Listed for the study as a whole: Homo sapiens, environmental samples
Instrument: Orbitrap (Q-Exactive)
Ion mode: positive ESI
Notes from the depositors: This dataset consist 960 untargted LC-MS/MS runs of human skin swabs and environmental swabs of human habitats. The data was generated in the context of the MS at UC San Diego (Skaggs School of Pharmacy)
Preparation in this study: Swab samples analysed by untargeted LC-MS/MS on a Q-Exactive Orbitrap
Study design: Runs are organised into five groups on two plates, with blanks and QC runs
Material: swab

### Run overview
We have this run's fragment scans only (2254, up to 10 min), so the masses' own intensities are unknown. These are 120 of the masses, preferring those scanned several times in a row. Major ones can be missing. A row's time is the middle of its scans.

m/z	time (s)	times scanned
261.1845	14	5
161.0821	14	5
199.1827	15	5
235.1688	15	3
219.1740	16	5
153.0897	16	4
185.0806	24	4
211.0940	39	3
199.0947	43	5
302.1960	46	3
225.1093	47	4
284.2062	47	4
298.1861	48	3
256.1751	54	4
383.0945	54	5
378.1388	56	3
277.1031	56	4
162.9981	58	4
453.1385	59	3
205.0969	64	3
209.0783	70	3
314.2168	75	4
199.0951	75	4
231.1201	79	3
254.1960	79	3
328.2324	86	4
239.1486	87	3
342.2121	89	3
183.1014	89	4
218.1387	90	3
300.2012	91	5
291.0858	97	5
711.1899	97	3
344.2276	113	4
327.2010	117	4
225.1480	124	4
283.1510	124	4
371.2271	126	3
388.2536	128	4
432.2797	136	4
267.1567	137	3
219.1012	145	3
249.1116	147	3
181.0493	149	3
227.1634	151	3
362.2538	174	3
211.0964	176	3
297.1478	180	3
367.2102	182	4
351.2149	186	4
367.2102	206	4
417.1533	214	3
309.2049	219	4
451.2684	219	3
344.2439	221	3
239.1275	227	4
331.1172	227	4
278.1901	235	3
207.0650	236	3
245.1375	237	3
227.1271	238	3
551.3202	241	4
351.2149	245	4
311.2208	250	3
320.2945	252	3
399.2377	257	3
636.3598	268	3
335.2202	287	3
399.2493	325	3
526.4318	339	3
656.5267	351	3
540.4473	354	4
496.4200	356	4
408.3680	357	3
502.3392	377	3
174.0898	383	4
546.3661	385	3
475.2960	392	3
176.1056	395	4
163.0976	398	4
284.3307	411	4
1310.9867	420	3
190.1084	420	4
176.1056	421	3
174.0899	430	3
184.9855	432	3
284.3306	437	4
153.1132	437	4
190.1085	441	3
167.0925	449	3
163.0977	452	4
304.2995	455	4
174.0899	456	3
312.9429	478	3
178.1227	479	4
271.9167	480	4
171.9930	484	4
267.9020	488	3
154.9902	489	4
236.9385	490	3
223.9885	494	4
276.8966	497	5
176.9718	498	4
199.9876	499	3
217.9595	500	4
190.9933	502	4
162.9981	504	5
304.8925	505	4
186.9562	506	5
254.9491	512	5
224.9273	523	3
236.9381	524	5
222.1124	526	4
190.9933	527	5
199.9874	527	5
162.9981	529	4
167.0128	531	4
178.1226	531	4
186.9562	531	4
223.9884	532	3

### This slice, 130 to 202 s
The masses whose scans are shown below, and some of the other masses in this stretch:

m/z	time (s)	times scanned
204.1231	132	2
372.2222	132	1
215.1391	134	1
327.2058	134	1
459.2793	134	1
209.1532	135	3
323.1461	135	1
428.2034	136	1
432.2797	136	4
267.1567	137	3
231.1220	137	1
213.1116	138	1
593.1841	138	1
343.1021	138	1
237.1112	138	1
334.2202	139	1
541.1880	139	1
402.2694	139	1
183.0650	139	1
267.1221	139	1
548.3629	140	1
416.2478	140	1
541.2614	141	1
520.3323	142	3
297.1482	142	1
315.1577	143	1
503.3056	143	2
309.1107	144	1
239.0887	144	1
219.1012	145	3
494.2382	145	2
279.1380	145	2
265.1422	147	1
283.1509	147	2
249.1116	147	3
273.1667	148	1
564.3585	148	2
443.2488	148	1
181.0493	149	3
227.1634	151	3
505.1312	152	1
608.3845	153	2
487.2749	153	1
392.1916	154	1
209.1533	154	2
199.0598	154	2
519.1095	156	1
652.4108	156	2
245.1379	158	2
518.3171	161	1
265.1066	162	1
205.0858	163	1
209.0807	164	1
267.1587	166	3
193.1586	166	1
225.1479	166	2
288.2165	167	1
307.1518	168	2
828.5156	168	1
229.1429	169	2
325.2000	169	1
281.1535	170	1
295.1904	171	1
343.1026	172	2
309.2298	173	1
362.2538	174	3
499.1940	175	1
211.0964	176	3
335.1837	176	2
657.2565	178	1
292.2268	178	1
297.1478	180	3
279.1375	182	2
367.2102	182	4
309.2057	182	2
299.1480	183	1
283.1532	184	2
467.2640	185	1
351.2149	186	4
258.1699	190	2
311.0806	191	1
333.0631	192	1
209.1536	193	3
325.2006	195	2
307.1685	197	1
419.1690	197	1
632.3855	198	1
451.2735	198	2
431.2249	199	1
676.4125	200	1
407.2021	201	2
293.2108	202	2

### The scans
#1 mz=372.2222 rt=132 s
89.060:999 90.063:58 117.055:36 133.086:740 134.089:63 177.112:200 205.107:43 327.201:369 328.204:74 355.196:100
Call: Ion C15H34NO9+, likely [M+NH4]+ of C15H30O9; structure open. Class: Carboxylic acids and derivatives.
Peak assignments: m/z 355.196 C15H31O9+ (loss of NH3); m/z 327.201 C14H31O8+ (loss of CH3NO); m/z 177.112 C8H17O4+; m/z 89.060 C4H9O2+
Possible structures for C15H30O9 [M+NH4]+ (probability): O=C(O)CCOCCOCCOCCOCCOCCOCCO (0.43); COC(=O)COCCOCCOCCOCCOCCOCCO (0.09); other (0.48)

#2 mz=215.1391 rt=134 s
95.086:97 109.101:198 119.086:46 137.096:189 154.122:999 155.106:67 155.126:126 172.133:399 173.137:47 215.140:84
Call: Ion C10H19N2O3+, likely [M+H]+ of C10H18N2O3; structure open.
Peak assignments: m/z 215.140 C10H19N2O3+ precursor; m/z 172.133 C9H18NO2+ (loss of HNCO); m/z 155.106 C9H15O2+ (loss of CH4N2O); m/z 154.122 C9H16NO+ (loss of CH3NO2); m/z 137.096 C9H13O+ (loss of CH6N2O2); m/z 119.086 C9H11+; m/z 109.101 C8H13+; m/z 95.086 C7H11+
Possible structures for C10H18N2O3 [M+H]+ (probability): Dethiobiotin, CC1NC(=O)NC1CCCCCC(=O)O (0.39); 2-[1-[(carbamoylamino)methyl]cyclohexyl]acetic acid, NC(=O)NCC1(CC(=O)O)CCCCC1 (0.04); other (0.57)

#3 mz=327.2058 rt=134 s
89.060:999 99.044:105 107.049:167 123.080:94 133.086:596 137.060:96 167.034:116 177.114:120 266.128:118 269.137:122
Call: Fragments with one fitting formula: 123.080 C8H11O+, 107.049 C7H7O+, 99.044 C5H7O2+, 89.060 C4H9O2+. Possible markers: 89.060 (polyethylene glycol unit).

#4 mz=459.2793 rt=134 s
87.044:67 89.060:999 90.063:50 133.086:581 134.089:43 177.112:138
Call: Level 3: C20H42O11 | [M+H]+ | decaethylene glycol or isomer | O(CCOCCO)CCOCCOCCOCCOCCOCCOCCOCCO. Belongs to Organooxygen compounds.
Peak assignments: m/z 177.112 C8H17O4+; m/z 89.060 C4H9O2+; m/z 87.044 C4H7O2+

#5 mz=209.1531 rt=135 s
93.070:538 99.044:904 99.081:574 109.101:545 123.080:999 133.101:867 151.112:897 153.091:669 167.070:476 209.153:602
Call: Formula only (level 4): ion C13H21O2+; adduct uncertain.
Peak assignments: m/z 209.153 C13H21O2+ precursor; m/z 153.091 C9H13O2+ (loss of C4H8); m/z 151.112 C10H15O+ (loss of C3H6O); m/z 123.080 C8H11O+ (loss of C5H10O); m/z 109.101 C8H13+; m/z 99.081 C6H11O+; m/z 99.044 C5H7O2+; m/z 93.070 C7H9+

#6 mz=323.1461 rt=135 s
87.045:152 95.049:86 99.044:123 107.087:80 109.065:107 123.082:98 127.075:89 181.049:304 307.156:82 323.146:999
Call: Composition C15H24NaO6+; not identified further. This scan alone may not settle the call.

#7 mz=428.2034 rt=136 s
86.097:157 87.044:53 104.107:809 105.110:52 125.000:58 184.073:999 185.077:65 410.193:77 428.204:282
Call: Likely the lipid LPC 9:1;O2 (C17H34NO9P, [M+H]+).
Peak assignments: m/z 428.204 C17H35NO9P+ precursor; m/z 410.193 C17H33NO8P+ (loss of H2O); m/z 184.073 C5H15NO4P+; m/z 125.000 C2H6O4P+; m/z 104.107 C5H14NO+; m/z 87.044 C4H7O2+; m/z 86.097 C5H12N+

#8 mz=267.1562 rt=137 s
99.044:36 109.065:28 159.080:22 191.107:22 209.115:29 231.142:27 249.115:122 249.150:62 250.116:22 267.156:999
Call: Best ion formula, uncertain: C13H24NaO4+. The call may need more than this one scan.
Peak assignments: m/z 267.156 C13H24NaO4+ precursor; m/z 209.115 C10H18NaO3+ (loss of C3H6O); m/z 109.065 C7H9O+; m/z 99.044 C5H7O2+

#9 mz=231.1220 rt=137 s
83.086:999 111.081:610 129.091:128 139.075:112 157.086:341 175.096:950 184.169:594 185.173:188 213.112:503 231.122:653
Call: Ion C11H19O5+, likely [M+H]+ of C11H18O5; structure open.
Peak assignments: m/z 231.122 C11H19O5+ precursor; m/z 213.112 C11H17O4+ (loss of H2O); m/z 175.096 C8H15O4+ (loss of C3H4O); m/z 157.086 C8H13O3+ (loss of C3H6O2); m/z 139.075 C8H11O2+ (loss of C3H8O3); m/z 129.091 C7H13O2+; m/z 111.081 C7H11O+; m/z 83.086 C6H11+
Possible structures for C11H18O5 [M+H]+ (probability): 8-(oxiran-2-ylmethoxy)-8-oxooctanoic acid, O=C(O)CCCCCCC(=O)OCC1CO1 (0.23); other (0.77)

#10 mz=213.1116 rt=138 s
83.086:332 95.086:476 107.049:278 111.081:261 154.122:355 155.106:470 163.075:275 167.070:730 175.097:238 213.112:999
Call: Ion C11H17O4+, likely [M+H]+ of C11H16O4; structure open.
Peak assignments: m/z 213.112 C11H17O4+ precursor; m/z 175.097 C8H15O4+ (loss of C3H2); m/z 167.070 C9H11O3+ (loss of C2H6O); m/z 163.075 C10H11O2+; m/z 155.106 C9H15O2+ (loss of C2H2O2); m/z 111.081 C7H11O+; m/z 107.049 C7H7O+; m/z 95.086 C7H11+; m/z 83.086 C6H11+
Possible structures for C11H16O4 [M+H]+ (probability): 4-(3-hydroxypropyl)-2,6-dimethoxyphenol, COc1cc(CCCO)cc(OC)c1O (0.14); other (0.86)

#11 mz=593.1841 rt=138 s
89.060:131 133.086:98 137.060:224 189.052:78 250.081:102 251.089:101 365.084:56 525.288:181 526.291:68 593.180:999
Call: Ion C26H34NaO14+, likely [M+Na]+ of C26H34O14; structure open.
Peak assignments: m/z 593.180 C26H34NaO14+ precursor; m/z 365.084 C15H18NaO9+; m/z 251.089 C11H16NaO5+; m/z 250.081 C11H15NaO5+•; m/z 189.052 C9H10NaO3+; m/z 137.060 C8H9O2+; m/z 89.060 C4H9O2+

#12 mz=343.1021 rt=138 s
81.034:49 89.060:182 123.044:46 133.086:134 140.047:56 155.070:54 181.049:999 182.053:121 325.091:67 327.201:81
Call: Tentatively COc1cc(C(=O)OCC2OC(O)C(O)C(O)C2O)cc(OC)c1O or a related isomer (C15H20O10, [M+H-H2O]+).
Peak assignments: m/z 325.091 C15H17O8+ (loss of H2O); m/z 181.049 C9H9O4+; m/z 155.070 C8H11O3+; m/z 123.044 C7H7O2+; m/z 89.060 C4H9O2+; m/z 81.034 C5H5O+
Possible structures for C15H20O10 [M+H-H2O]+ (probability): COc1cc(C(=O)OCC2OC(O)C(O)C(O)C2O)cc(OC)c1O (0.38); Benzoic acid + 1O, 2MeO, O-Hex, COc1cc(C(=O)OC2OC(CO)C(O)C(O)C2O)cc(OC)c1O (0.09); other (0.53)

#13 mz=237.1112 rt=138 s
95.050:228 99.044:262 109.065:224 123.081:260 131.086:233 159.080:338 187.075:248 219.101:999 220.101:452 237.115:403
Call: Ion C13H17O4+, likely [M+H]+ of C13H16O4; structure open.
Peak assignments: m/z 237.115 C13H17O4+ precursor; m/z 219.101 C13H15O3+ (loss of H2O); m/z 187.075 C12H11O2+; m/z 159.080 C11H11O+ (loss of C2H6O3); m/z 131.086 C10H11+; m/z 123.081 C8H11O+; m/z 109.065 C7H9O+; m/z 99.044 C5H7O2+; m/z 95.050 C6H7O+

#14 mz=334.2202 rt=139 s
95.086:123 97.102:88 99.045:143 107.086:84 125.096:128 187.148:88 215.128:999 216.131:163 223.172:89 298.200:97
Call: Fragments with one fitting formula: 125.096 C8H13O+, 107.086 C8H11+, 97.102 C7H13+, 95.086 C7H11+.

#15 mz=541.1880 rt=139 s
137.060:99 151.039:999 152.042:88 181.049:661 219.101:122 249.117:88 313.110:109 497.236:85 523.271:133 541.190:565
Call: Best ion formula, uncertain: C23H34NaO13+.
Peak assignments: m/z 541.190 C23H34NaO13+ precursor; m/z 219.101 C13H15O3+; m/z 181.049 C9H9O4+; m/z 151.039 C8H7O3+; m/z 137.060 C8H9O2+

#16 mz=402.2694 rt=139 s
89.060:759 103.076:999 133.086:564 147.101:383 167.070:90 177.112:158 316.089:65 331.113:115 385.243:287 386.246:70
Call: Likely COCCOCCOCCOCCOCCOCCOCCOCCO (C17H36O9, [M+NH4]+). Class: Organooxygen compounds.
Peak assignments: m/z 385.243 C17H37O9+ (loss of NH3); m/z 177.112 C8H17O4+; m/z 167.070 C9H11O3+; m/z 147.101 C7H15O3+ (*CCOCCOCCOC); m/z 103.076 C5H11O2+ (*CCOCCOC); m/z 89.060 C4H9O2+
Possible structures for C17H36O9 [M+NH4]+ (probability): COCCOCCOCCOCCOCCOCCOCCOCCO (0.76); other (0.24)

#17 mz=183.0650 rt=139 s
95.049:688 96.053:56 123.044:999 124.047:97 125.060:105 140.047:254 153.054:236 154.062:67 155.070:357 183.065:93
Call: Ion C9H11O4+, likely [M+H]+ of C9H10O4; structure open.
Peak assignments: m/z 183.065 C9H11O4+ precursor; m/z 155.070 C8H11O3+ (loss of CO); m/z 153.054 C8H9O3+ (loss of CH2O); m/z 140.047 C7H8O3+•; m/z 125.060 C7H9O2+ (loss of C2H2O2); m/z 123.044 C7H7O2+ (loss of C2H4O2); m/z 95.049 C6H7O+ (loss of C3H4O3)
Possible structures for C9H10O4 [M+H]+ (probability): Syringaldehyde, COc1cc(C=O)cc(OC)c1O (0.29); 5-hydroxy-2,4-dimethoxybenzaldehyde, COc1cc(OC)c(C=O)cc1O (0.03); 4-hydroxy-2,5-dimethoxybenzaldehyde, COc1cc(C=O)c(OC)cc1O (0.03); other (0.65)

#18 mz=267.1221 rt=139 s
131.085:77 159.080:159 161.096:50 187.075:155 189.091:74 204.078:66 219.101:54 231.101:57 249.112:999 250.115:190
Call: Ion C14H19O5+, likely [M+H]+ of C14H18O5; structure open.
Peak assignments: m/z 249.112 C14H17O4+ (loss of H2O); m/z 231.101 C14H15O3+ (loss of 2 H2O); m/z 219.101 C13H15O3+ (loss of CH4O2); m/z 189.091 C12H13O2+ (loss of C2H6O3); m/z 187.075 C12H11O2+; m/z 161.096 C11H13O+; m/z 159.080 C11H11O+; m/z 131.085 C10H11+

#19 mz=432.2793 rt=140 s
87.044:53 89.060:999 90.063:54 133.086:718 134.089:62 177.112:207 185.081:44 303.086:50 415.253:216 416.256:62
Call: Likely Nonaethylene glycol, OCCOCCOCCOCCOCCOCCOCCOCCOCCO (C18H38O10, [M+NH4]+).
Peak assignments: m/z 415.253 C18H39O10+ (loss of NH3); m/z 185.081 C9H13O4+; m/z 177.112 C8H17O4+ (*CCOCCOCCOCCO); m/z 89.060 C4H9O2+ (*CCOCCO); m/z 87.044 C4H7O2+
Possible structures for C18H38O10 [M+NH4]+ (probability): Nonaethylene glycol, OCCOCCOCCOCCOCCOCCOCCOCCOCCO (0.86); other (0.14)

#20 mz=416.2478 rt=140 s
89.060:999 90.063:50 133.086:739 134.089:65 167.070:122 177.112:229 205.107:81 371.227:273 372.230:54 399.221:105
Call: Ion C17H38NO10+, likely [M+NH4]+ of C17H34O10; structure open.
Peak assignments: m/z 399.221 C17H35O10+ (loss of NH3); m/z 371.227 C16H35O9+ (loss of CH3NO); m/z 205.107 C9H17O5+; m/z 177.112 C8H17O4+; m/z 167.070 C9H11O3+; m/z 89.060 C4H9O2+
Possible structures for C17H34O10 [M+NH4]+ (probability): O=C(O)CCOCCOCCOCCOCCOCCOCCOCCO (0.17); O=COCCOCCOCCOCCOCCOCCOCCOCCO (in silico) (0.08); other (0.75)

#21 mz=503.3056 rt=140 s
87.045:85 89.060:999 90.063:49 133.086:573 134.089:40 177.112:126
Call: Neutral formula C22H46O12 ([M+H]+); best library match undecaethylene glycol, SMILES OCCOCCOCCOCCOCCOCCOCCOCCOCCOCCOCCO. (Organooxygen compounds).
Peak assignments: m/z 177.112 C8H17O4+ (*CCOCCOCCOCCO); m/z 89.060 C4H9O2+ (*CCOCCO); m/z 87.045 C4H7O2+

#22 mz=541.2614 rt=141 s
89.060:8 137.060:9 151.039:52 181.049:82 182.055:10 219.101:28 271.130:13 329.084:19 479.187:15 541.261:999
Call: Comes out with scan 21, and the two masses fit one molecule, C22H46O12, as [M+H]+ there and [M+K]+ here. Likely undecaethylene glycol, OCCOCCOCCOCCOCCOCCOCCOCCOCCOCCOCCO (C22H46O12, [M+K]+). Class: Organooxygen compounds. This ion alone may not settle the call.
Peak assignments: m/z 541.261 C22H46KO12+ precursor; m/z 479.187 C19H36KO11+; m/z 271.130 C12H24KO4+; m/z 219.101 C13H15O3+; m/z 181.049 C9H9O4+; m/z 151.039 C8H7O3+; m/z 137.060 C8H9O2+; m/z 89.060 C4H9O2+ (*CCOCCO)

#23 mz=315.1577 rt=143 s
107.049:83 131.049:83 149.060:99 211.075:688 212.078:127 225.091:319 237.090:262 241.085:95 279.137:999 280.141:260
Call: Tentatively Oc1ccc2cc1Oc1ccc(cc1)CCC(O)CC(O)CC2 or a related isomer (C19H22O4, [M+H]+).
Peak assignments: m/z 279.137 C19H19O2+ (loss of 2 H2O); m/z 241.085 C15H13O3+ (loss of C4H10O); m/z 237.090 C16H13O2+; m/z 225.091 C15H13O2+ (loss of C4H10O2); m/z 211.075 C14H11O2+; m/z 149.060 C9H9O2+; m/z 131.049 C9H7O+; m/z 107.049 C7H7O+
Possible structures for C19H22O4 [M+H]+ (probability): Oc1ccc2cc1Oc1ccc(cc1)CCC(O)CC(O)CC2 (0.28); Oc1ccc2cc1Oc1ccc(cc1)CCCCC(O)C(O)C2 (in silico) (0.04); Oc1ccc2cc1Oc1ccc(cc1)C(O)CCCC(O)CC2 (0.04); Oc1ccc2cc1Oc1ccc(cc1)C(O)CC(O)CCCC2 (0.03); other (0.61)

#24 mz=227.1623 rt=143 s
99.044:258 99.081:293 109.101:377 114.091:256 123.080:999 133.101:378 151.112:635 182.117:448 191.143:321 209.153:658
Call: Precursor loses H2O to 209.153. Fragments with one fitting formula: 151.112 C10H15O+, 123.080 C8H11O+.

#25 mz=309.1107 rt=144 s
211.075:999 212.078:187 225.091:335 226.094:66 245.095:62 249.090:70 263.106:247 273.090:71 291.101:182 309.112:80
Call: Best ion formula, uncertain: C19H17O4+.
Peak assignments: m/z 309.112 C19H17O4+ precursor; m/z 291.101 C19H15O3+ (loss of H2O); m/z 273.090 C19H13O2+ (loss of 2 H2O); m/z 263.106 C18H15O2+ (loss of CH2O2); m/z 249.090 C17H13O2+ (loss of C2H4O2); m/z 245.095 C18H13O+ (loss of CH2O2 + H2O); m/z 225.091 C15H13O2+ (loss of C4H4O2); m/z 211.075 C14H11O2+ (loss of C5H6O2)
Possible structures for C19H16O4 [M+H]+ (probability): O=C1C=Cc2ccc(O)c(c2)-c2cc(ccc2O)CCC(=O)C1 (in silico) (0.07); O=C1C=CC(=O)Cc2ccc(O)c(c2)-c2cc(ccc2O)CC1 (in silico) (0.04); other (0.89)

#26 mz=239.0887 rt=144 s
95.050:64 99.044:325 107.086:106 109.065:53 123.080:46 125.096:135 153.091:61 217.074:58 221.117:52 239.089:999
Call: Ion C10H16NaO5+, likely [M+Na]+ of C10H16O5; structure open.
Peak assignments: m/z 239.089 C10H16NaO5+ precursor; m/z 153.091 C9H13O2+ (loss of CH3NaO3); m/z 125.096 C8H13O+; m/z 123.080 C8H11O+; m/z 109.065 C7H9O+; m/z 107.086 C8H11+; m/z 99.044 C5H7O2+; m/z 95.050 C6H7O+

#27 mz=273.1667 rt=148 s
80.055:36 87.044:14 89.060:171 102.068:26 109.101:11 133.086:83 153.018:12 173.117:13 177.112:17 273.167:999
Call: Ion C12H26NaO5+, likely [M+Na]+ of C12H26O5; structure open. Class: Organooxygen compounds. This ion alone may not settle the call.
Peak assignments: m/z 273.167 C12H26NaO5+ precursor; m/z 177.112 C8H17O4+ (loss of C4H9NaO); m/z 173.117 C9H17O3+; m/z 109.101 C8H13+; m/z 89.060 C4H9O2+; m/z 87.044 C4H7O2+

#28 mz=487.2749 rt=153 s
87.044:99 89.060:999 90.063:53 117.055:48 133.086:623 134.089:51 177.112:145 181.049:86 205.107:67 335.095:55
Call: Ion C21H43O12+, likely [M+H]+ of C21H42O12; structure open. Class: Carboxylic acids and derivatives.
Peak assignments: m/z 205.107 C9H17O5+; m/z 181.049 C9H9O4+; m/z 177.112 C8H17O4+; m/z 117.055 C5H9O3+; m/z 89.060 C4H9O2+; m/z 87.044 C4H7O2+
Possible structures for C21H42O12 [M+H]+ (probability): O=C(O)CCOCCOCCOCCOCCOCCOCCOCCOCCOCCO (0.20); COC(=O)COCCOCCOCCOCCOCCOCCOCCOCCOCCO (0.09); O=COCCOCCOCCOCCOCCOCCOCCOCCOCCOCCO (in silico) (0.06); other (0.65)

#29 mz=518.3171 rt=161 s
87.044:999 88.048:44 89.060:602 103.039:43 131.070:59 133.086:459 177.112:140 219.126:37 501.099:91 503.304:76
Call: Ion C22H48NO12+, likely [M+NH4]+ of C22H44O12; structure open. Class: Carboxylic acids and derivatives.
Peak assignments: m/z 177.112 C8H17O4+; m/z 131.070 C6H11O3+; m/z 103.039 C4H7O3+; m/z 89.060 C4H9O2+; m/z 87.044 C4H7O2+
Possible structures for C22H44O12 [M+NH4]+ (probability): CC(=O)OCCOCCOCCOCCOCCOCCOCCOCCOCCOCCO (in silico) (0.21); COC(=O)CCOCCOCCOCCOCCOCCOCCOCCOCCOCCO (0.03); other (0.76)

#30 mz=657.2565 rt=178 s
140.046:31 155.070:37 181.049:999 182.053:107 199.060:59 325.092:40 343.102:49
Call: Best ion formula, uncertain: C34H41O13+.
Peak assignments: m/z 343.102 C15H19O9+; m/z 325.092 C15H17O8+; m/z 199.060 C9H11O5+; m/z 181.049 C9H9O4+

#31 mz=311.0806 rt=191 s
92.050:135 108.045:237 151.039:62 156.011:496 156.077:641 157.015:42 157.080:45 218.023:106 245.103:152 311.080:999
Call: [M+H]+ of Sulfadimethoxine (C12H14N4O4S); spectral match. COc1cc(NS(=O)(=O)c2ccc(N)cc2)nc(OC)n1 The isomer Sulfadoxine (COc1ncnc(NS(=O)(=O)c2ccc(N)cc2)c1OC) fits about as well.
Peak assignments: m/z 311.080 C12H15N4O4S+ precursor; m/z 245.103 C12H13N4O2+ (loss of H2O2S); m/z 218.023 C6H8N3O4S+ (loss of C6H7N); m/z 156.077 C6H10N3O2+; m/z 156.011 C6H6NO2S+; m/z 108.045 C6H6NO+; m/z 92.050 C6H6N+

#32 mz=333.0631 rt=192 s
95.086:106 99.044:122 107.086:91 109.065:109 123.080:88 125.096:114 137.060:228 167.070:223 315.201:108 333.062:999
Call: Comes out with scan 31, and together they fit one molecule, C12H14N4O4S, as [M+H]+ there and [M+Na]+ here. Likely Sulfadimethoxine, COc1cc(NS(=O)(=O)c2ccc(N)cc2)nc(OC)n1 (C12H14N4O4S, [M+Na]+). This ion alone may not settle the call.
Peak assignments: m/z 333.062 C12H14N4NaO4S+ precursor; m/z 167.070 C9H11O3+; m/z 137.060 C8H9O2+; m/z 125.096 C8H13O+; m/z 123.080 C8H11O+; m/z 109.065 C7H9O+; m/z 107.086 C8H11+; m/z 99.044 C5H7O2+; m/z 95.086 C7H11+

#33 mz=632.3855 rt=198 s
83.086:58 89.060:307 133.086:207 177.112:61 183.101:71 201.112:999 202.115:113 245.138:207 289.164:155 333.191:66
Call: Ion C28H58NO14+, likely [M+NH4]+ of C28H54O14; structure open.
Peak assignments: m/z 333.191 C16H29O7+; m/z 289.164 C14H25O6+; m/z 245.138 C12H21O5+; m/z 201.112 C10H17O4+; m/z 183.101 C10H15O3+; m/z 177.112 C8H17O4+; m/z 89.060 C4H9O2+; m/z 83.086 C6H11+
Possible structures for C28H54O14 [M+NH4]+ (probability): O=C(CCCCCCC(=O)OCCOCCOCCOCCOCCO)OCCOCCOCCOCCOCCO (in silico) (0.13); O=C(O)CCCCCCC(=O)OCCOCCOCCOCCOCCOCCOCCOCCOCCOCCO (in silico) (0.06); other (0.81)

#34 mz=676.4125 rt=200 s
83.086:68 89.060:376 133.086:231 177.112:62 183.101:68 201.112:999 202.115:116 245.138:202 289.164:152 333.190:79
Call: Ion C30H62NO15+, likely [M+NH4]+ of C30H58O15; structure open.
Peak assignments: m/z 333.190 C16H29O7+; m/z 289.164 C14H25O6+; m/z 245.138 C12H21O5+; m/z 201.112 C10H17O4+; m/z 183.101 C10H15O3+; m/z 177.112 C8H17O4+; m/z 89.060 C4H9O2+; m/z 83.086 C6H11+
Possible structures for C30H58O15 [M+NH4]+ (probability): O=C(O)CCCCCCC(=O)OCCOCCOCCOCCOCCOCCOCCOCCOCCOCCOCCO (in silico) (0.07); O=C(CCCCCCC(=O)OCCOCCOCCOCCOCCOCCO)OCCOCCOCCOCCOCCO (in silico) (0.04); other (0.89)

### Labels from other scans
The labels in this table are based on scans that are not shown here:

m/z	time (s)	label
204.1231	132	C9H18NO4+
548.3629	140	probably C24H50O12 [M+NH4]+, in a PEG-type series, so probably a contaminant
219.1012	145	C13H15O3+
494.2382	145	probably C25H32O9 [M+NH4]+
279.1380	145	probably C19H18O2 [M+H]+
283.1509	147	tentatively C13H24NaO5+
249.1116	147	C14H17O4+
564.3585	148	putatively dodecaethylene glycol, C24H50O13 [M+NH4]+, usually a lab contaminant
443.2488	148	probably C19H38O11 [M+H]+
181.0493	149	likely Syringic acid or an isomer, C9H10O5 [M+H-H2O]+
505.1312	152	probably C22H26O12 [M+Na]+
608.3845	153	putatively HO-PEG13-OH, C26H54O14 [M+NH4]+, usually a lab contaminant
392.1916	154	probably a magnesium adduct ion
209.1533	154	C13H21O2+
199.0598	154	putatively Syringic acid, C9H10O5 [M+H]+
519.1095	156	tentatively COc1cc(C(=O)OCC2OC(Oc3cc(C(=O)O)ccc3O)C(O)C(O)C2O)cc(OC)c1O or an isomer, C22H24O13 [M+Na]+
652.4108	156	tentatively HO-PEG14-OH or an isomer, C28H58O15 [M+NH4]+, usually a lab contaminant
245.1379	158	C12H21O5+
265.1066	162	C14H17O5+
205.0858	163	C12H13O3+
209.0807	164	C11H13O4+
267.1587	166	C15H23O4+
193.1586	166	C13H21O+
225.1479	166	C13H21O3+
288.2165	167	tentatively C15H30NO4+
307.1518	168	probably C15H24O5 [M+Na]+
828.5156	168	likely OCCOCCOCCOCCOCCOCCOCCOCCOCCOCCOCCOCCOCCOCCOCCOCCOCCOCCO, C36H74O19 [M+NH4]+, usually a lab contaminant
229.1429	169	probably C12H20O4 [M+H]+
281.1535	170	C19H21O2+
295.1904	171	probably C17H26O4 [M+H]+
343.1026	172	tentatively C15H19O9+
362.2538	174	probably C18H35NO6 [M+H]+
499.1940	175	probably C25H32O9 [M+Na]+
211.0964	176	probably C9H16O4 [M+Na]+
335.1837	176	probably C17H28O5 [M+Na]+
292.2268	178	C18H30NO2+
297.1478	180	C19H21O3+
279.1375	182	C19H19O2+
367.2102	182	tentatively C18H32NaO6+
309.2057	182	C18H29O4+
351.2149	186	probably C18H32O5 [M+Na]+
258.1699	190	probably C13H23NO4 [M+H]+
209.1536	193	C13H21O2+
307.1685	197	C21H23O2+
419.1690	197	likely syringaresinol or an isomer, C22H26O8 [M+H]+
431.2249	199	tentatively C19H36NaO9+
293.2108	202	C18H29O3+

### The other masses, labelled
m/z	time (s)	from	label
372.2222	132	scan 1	probably C15H30O9 [M+NH4]+, in a PEG-type series, so probably a contaminant
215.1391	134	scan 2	probably C10H18N2O3 [M+H]+
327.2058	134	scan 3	unknown
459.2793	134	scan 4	tentatively decaethylene glycol or an isomer, C20H42O11 [M+H]+, usually a lab contaminant
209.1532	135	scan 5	C13H21O2+
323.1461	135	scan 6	probably C15H24NaO6+
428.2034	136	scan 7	likely LPC 9:1;O2, C17H34NO9P [M+H]+
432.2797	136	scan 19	likely Nonaethylene glycol, C18H38O10 [M+NH4]+, usually a lab contaminant
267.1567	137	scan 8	tentatively C13H24NaO4+
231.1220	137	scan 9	probably C11H18O5 [M+H]+
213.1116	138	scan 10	probably C11H16O4 [M+H]+
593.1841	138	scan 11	probably C26H34O14 [M+Na]+
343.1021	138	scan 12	tentatively COc1cc(C(=O)OCC2OC(O)C(O)C(O)C2O)cc(OC)c1O or an isomer, C15H20O10 [M+H-H2O]+
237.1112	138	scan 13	probably C13H16O4 [M+H]+
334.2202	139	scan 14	unknown
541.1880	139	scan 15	tentatively C23H34NaO13+
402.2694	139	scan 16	likely COCCOCCOCCOCCOCCOCCOCCOCCO, C17H36O9 [M+NH4]+, usually a lab contaminant
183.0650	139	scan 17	probably C9H10O4 [M+H]+
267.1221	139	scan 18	probably C14H18O5 [M+H]+
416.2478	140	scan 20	probably C17H34O10 [M+NH4]+, in a PEG-type series, so probably a contaminant
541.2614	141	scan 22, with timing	probably [M+K]+ of the molecule that gives 503.3056 (putatively undecaethylene glycol), usually a lab contaminant
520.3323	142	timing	probably [M+NH4]+ of the molecule that gives 503.3056 (putatively undecaethylene glycol), usually a lab contaminant
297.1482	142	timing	probably [M+H-H2O]+ of the molecule that gives 315.1577 (tentatively Oc1ccc2cc1Oc1ccc(cc1)CCC(O)CC(O)CC2 or an isomer)
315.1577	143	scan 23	tentatively Oc1ccc2cc1Oc1ccc(cc1)CCC(O)CC(O)CC2 or an isomer, C19H22O4 [M+H]+
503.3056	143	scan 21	putatively undecaethylene glycol, C22H46O12 [M+H]+, usually a lab contaminant
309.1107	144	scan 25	tentatively C19H17O4+
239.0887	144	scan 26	probably C10H16O5 [M+Na]+
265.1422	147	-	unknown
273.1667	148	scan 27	probably C12H26O5 [M+Na]+
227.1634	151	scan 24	unknown
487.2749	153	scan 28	probably C21H42O12 [M+H]+
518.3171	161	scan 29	probably C22H44O12 [M+NH4]+
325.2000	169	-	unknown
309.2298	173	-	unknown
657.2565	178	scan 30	tentatively C34H41O13+
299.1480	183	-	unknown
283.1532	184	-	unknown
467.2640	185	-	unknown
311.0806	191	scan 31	putatively Sulfadimethoxine or an isomer, C12H14N4O4S [M+H]+, often an added standard
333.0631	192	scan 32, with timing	probably [M+Na]+ of the molecule that gives 311.0806 (putatively Sulfadimethoxine or an isomer), often an added standard
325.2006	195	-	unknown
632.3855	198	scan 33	probably C28H54O14 [M+NH4]+, in a PEG-type series, so probably a contaminant
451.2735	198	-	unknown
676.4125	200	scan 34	probably C30H58O15 [M+NH4]+, in a PEG-type series, so probably a contaminant
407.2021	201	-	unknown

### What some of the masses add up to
- At 143 s, 2 masses probably come from one molecule, tentatively Oc1ccc2cc1Oc1ccc(cc1)CCC(O)CC(O)CC2 or an isomer (C19H22O4): 315.1577 [M+H]+ and 297.1482 [M+H-H2O]+.
- At 143 s, 3 masses probably come from one molecule, putatively undecaethylene glycol (C22H46O12), usually a lab contaminant: 503.3056 [M+H]+, 520.3323 [M+NH4]+ and 541.2614 [M+K]+.
- At 191 s, 2 masses probably come from one molecule, putatively Sulfadimethoxine or an isomer (C12H14N4O4S), often an added standard: 311.0806 [M+H]+ and 333.0631 [M+Na]+.